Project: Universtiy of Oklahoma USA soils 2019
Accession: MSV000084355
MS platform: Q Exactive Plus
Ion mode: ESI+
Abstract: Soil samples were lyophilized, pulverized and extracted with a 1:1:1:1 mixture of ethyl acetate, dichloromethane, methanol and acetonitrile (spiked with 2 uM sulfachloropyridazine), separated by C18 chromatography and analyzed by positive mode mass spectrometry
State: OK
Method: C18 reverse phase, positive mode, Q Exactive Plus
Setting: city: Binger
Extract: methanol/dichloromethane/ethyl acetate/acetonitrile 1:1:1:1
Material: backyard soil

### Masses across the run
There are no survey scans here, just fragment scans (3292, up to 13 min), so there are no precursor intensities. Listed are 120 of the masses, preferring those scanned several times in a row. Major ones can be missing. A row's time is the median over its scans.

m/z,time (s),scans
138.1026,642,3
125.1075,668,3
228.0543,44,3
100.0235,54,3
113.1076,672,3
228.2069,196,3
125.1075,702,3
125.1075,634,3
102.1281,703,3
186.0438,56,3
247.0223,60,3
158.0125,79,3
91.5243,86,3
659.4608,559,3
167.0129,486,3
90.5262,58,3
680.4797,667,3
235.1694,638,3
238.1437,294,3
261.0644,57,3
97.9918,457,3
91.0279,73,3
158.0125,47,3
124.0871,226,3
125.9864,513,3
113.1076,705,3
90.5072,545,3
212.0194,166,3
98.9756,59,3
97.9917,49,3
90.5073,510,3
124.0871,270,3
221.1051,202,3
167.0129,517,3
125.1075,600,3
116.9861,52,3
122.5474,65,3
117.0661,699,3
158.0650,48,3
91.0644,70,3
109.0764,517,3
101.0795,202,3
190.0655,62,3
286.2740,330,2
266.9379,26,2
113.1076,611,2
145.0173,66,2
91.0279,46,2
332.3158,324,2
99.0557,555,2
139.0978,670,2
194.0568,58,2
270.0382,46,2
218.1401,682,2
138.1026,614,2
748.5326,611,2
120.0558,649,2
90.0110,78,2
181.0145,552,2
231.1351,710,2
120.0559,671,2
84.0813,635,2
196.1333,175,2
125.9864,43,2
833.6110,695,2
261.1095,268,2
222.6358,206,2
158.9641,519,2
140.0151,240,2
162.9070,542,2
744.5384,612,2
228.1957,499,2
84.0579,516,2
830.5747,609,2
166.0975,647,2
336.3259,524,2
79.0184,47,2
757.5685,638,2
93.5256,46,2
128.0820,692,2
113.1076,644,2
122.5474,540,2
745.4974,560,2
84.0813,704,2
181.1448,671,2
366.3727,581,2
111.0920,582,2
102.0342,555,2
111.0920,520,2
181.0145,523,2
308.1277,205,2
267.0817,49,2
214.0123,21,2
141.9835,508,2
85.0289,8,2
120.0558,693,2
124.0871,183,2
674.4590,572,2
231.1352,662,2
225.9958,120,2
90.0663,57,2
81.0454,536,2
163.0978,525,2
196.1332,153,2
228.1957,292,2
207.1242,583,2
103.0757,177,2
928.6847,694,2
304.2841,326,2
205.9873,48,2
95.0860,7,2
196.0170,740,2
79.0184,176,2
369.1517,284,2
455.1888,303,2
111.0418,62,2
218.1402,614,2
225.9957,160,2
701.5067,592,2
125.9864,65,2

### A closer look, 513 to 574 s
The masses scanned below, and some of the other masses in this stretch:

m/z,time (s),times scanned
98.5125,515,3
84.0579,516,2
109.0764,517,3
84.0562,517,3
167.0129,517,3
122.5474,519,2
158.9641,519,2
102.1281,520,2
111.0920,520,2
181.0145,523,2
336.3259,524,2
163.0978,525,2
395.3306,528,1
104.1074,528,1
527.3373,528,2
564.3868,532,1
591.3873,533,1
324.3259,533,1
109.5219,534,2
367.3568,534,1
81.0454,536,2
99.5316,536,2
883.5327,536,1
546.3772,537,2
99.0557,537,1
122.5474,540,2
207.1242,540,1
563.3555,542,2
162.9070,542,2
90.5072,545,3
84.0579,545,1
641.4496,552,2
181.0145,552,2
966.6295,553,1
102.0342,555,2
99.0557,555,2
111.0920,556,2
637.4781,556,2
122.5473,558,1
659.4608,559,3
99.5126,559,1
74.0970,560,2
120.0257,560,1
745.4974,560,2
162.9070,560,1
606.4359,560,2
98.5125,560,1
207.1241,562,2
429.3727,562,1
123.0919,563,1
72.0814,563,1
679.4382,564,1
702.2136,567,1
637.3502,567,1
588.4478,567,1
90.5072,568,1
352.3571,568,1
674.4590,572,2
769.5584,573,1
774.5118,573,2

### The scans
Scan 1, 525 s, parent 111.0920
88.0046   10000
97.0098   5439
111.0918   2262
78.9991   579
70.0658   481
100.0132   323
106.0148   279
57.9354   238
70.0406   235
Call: Ion formula C6H11N2+; adduct and structure open. A better scan would help confirm this. Much of the strong signal is not assigned to this ion.

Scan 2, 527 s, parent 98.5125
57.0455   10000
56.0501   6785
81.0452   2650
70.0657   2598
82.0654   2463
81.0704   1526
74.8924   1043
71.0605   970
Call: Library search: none. No formula scored well.

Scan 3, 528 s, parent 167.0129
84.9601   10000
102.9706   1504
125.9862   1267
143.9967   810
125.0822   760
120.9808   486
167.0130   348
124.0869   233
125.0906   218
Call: Likely inorganic or metal-containing ion. Confidence 0.80.

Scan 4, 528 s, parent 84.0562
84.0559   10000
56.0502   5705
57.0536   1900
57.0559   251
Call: Ion C3H6N3+, likely [M+H]+ of C3H5N3; structure open.

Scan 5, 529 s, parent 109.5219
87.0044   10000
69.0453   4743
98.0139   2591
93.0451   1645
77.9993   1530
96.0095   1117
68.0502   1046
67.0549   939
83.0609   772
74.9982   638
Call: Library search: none. No formula scored well.

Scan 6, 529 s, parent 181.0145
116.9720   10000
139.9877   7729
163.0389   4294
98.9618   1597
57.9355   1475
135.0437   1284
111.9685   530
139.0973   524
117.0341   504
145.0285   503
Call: Likely inorganic or metal-containing ion. A better scan would help confirm this. Confidence 0.78.

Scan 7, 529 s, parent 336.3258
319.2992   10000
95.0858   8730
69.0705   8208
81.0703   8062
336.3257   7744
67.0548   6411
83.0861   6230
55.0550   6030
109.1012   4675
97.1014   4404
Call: Tentatively the lipid FA 22:2 amide (C22H41NO, [M+H]+). Confidence 0.53.
Peaks:
  55.0550 = C4H7+
  67.0548 = C5H7+
  69.0705 = C5H9+
  81.0703 = C6H9+
  83.0861 = C6H11+
  95.0858 = C7H11+
  97.1014 = C7H13+
  109.1012 = C8H13+
  319.2992 = C22H39O+ loss of NH3
  336.3257 = precursor

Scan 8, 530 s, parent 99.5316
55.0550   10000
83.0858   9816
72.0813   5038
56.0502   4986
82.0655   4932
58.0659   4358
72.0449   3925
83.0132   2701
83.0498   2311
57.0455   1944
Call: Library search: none. No formula scored well.

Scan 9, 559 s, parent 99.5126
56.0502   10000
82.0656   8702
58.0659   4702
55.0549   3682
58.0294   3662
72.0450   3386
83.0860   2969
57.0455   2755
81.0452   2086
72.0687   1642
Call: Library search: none. No formula scored well.

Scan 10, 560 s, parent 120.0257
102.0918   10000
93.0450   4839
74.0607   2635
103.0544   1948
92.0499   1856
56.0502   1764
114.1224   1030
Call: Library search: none. No formula scored well.

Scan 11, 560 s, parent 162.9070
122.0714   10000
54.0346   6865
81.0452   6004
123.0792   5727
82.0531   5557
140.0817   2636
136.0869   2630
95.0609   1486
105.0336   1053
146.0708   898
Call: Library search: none. No formula scored well.

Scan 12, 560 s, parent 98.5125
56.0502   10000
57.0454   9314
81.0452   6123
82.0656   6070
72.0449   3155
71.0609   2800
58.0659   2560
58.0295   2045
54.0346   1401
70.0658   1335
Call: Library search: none. No formula scored well.

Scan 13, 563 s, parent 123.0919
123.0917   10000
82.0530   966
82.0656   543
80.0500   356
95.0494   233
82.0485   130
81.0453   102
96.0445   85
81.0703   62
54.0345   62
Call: Best ion formula, uncertain: C7H11N2+. This spectrum alone may not be enough to confirm it. Confidence 0.84.
Peaks:
  54.0345 = C3H4N+ loss of C4H7N
  80.0500 = C5H6N+ loss of C2H5N
  81.0453 = C4H5N2+ loss of C3H6
  81.0703 = C6H9+ loss of CH2N2
  82.0656 = C5H8N+ loss of C2H3N
  123.0917 = precursor

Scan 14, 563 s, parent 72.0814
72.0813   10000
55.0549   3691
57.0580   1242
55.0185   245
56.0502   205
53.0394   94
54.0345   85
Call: Ion C4H10N+, likely [M+H]+ of C4H9N; structure open. Confidence 0.91.
Chance of each structure:
  Pyrrolidine, C1CCNC1 as [M+H]+ (42%)
  1-amino-2-methylpropan-2-ol, CC(C)(O)CN as [M+H-H2O]+ (5%)
  something else (53%)
Peaks:
  55.0549 = C4H7+ loss of NH3
  56.0502 = C3H6N+ loss of CH4
  72.0813 = precursor

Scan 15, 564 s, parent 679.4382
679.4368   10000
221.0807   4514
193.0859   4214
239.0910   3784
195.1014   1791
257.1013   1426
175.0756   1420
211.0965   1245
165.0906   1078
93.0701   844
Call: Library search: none. Tentative formulas, best first: C36H64NaO10+, score 0.08. Low-mass fragments fit 93.0701 C7H9+.

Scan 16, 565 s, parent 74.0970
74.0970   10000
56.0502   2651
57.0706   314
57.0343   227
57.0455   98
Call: Best ion formula, uncertain: C4H12N+.

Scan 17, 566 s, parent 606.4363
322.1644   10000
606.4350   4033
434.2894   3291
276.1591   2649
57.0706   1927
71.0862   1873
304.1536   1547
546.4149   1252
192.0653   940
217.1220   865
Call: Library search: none. Tentative formulas, best first: C35H60NO7+, score 0.76. Assuming C35H60NO7+: fragment formulas: 546.4149 C33H56NO5+, 434.2894 C25H40NO5+, 322.1644 C17H24NO5+, 304.1536 C17H22NO4+, 276.1591 C16H22NO3+, 217.1220 C14H17O2+, 192.0653 C10H10NO3+, 71.0862 C5H11+, 57.0706 C4H9+. Precursor loses C2H4O2 to 546.4149.

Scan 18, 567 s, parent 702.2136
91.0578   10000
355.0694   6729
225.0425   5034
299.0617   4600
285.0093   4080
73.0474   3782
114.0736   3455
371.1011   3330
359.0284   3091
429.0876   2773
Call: Likely siloxane background ion. Confidence 0.95.

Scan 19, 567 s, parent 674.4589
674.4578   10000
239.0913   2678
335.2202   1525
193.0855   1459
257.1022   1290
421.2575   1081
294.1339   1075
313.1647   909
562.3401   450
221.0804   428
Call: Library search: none. Tentative formulas, best first: C37H65NNaO8+, score 0.08.

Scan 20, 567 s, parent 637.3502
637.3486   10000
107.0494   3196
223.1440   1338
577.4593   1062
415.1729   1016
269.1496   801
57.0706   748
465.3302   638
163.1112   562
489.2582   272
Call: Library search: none. No formula scored well. Low-mass fragments fit 57.0706 C4H9+.

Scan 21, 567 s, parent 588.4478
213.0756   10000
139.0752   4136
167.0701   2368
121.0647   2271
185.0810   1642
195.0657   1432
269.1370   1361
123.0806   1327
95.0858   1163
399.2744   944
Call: Ion C32H62NO8+, likely [M+NH4]+ of C32H58O8; structure open. Confidence 0.86. Class: Carboxylic acids and derivatives.
Chance of each structure for C32H58O8 [M+NH4]+:
  tris(2-ethylhexyl) 2-acetyloxypropane-1,2,3-tricarboxylate, CCCCC(CC)COC(=O)CC(CC(=O)OCC(CC)CCCC)(OC(C)=O)C(=O)OCC(CC)CCCC (27%)
  something else (73%)
Peaks:
  95.0858 = C7H11+
  121.0647 = C8H9O+
  123.0806 = C8H11O+
  139.0752 = C8H11O2+
  167.0701 = C9H11O3+
  185.0810 = C9H13O4+
  195.0657 = C10H11O4+
  213.0756 = C10H13O5+
  399.2744 = C22H39O6+

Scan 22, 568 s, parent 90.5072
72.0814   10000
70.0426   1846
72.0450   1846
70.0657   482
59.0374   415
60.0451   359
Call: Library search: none. No formula scored well.

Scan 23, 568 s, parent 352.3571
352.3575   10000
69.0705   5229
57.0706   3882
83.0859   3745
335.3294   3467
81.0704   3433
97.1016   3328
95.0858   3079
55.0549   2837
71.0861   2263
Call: Ion C23H46NO+, likely [M+H]+ of C23H45NO; structure open. Confidence 0.93. Class: Fatty Acyls.
Peaks:
  55.0549 = C4H7+
  57.0706 = C4H9+
  69.0705 = C5H9+
  71.0861 = C5H11+
  81.0704 = C6H9+
  83.0859 = C6H11+
  95.0858 = C7H11+
  97.1016 = C7H13+
  352.3575 = precursor

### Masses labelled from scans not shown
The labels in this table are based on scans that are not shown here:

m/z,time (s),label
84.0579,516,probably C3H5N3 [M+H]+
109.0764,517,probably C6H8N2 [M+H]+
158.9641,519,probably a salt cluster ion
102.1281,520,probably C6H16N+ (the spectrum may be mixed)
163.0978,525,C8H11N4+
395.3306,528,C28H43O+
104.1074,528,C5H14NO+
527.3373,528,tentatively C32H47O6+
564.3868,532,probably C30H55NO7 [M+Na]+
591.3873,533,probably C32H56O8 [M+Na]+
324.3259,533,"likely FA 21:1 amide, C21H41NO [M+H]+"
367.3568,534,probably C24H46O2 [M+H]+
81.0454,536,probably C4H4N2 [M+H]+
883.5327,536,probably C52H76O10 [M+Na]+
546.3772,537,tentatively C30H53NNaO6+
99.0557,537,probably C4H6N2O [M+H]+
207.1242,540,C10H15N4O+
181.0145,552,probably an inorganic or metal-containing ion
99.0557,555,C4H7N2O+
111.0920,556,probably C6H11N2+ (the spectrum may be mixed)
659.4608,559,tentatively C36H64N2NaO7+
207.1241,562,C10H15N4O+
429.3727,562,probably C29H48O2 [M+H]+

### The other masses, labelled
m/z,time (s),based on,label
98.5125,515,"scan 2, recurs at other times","unknown (perhaps background, or a peak's tail)"
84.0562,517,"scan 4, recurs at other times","probably C3H5N3 [M+H]+ (perhaps background, or a peak's tail)"
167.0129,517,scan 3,probably an inorganic or metal-containing ion
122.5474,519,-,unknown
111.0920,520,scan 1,probably C6H11N2+ (the spectrum may be mixed)
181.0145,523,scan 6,probably an inorganic or metal-containing ion
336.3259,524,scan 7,"tentatively FA 22:2 amide, C22H41NO [M+H]+, usually a lab contaminant"
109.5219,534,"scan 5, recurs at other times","unknown (perhaps background, or a peak's tail)"
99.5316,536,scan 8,unknown
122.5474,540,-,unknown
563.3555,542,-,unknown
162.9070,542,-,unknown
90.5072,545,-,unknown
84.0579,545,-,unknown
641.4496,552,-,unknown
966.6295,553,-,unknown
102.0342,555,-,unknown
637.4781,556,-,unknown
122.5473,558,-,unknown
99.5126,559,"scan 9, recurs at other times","unknown (perhaps background, or a peak's tail)"
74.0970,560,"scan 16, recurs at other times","tentatively C4H12N+ (perhaps background, or a peak's tail)"
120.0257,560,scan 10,unknown
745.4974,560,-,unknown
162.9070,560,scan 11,unknown
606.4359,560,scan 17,unknown
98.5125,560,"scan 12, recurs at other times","unknown (perhaps background, or a peak's tail)"
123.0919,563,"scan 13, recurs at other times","tentatively C7H11N2+ (perhaps background, or a peak's tail)"
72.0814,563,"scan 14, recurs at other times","probably C4H9N [M+H]+ (perhaps background, or a peak's tail)"
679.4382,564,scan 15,unknown
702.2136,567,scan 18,probably a siloxane background ion
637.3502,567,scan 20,unknown
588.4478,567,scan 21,probably C32H58O8 [M+NH4]+
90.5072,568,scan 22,unknown
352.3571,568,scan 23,probably C23H45NO [M+H]+
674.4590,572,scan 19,unknown
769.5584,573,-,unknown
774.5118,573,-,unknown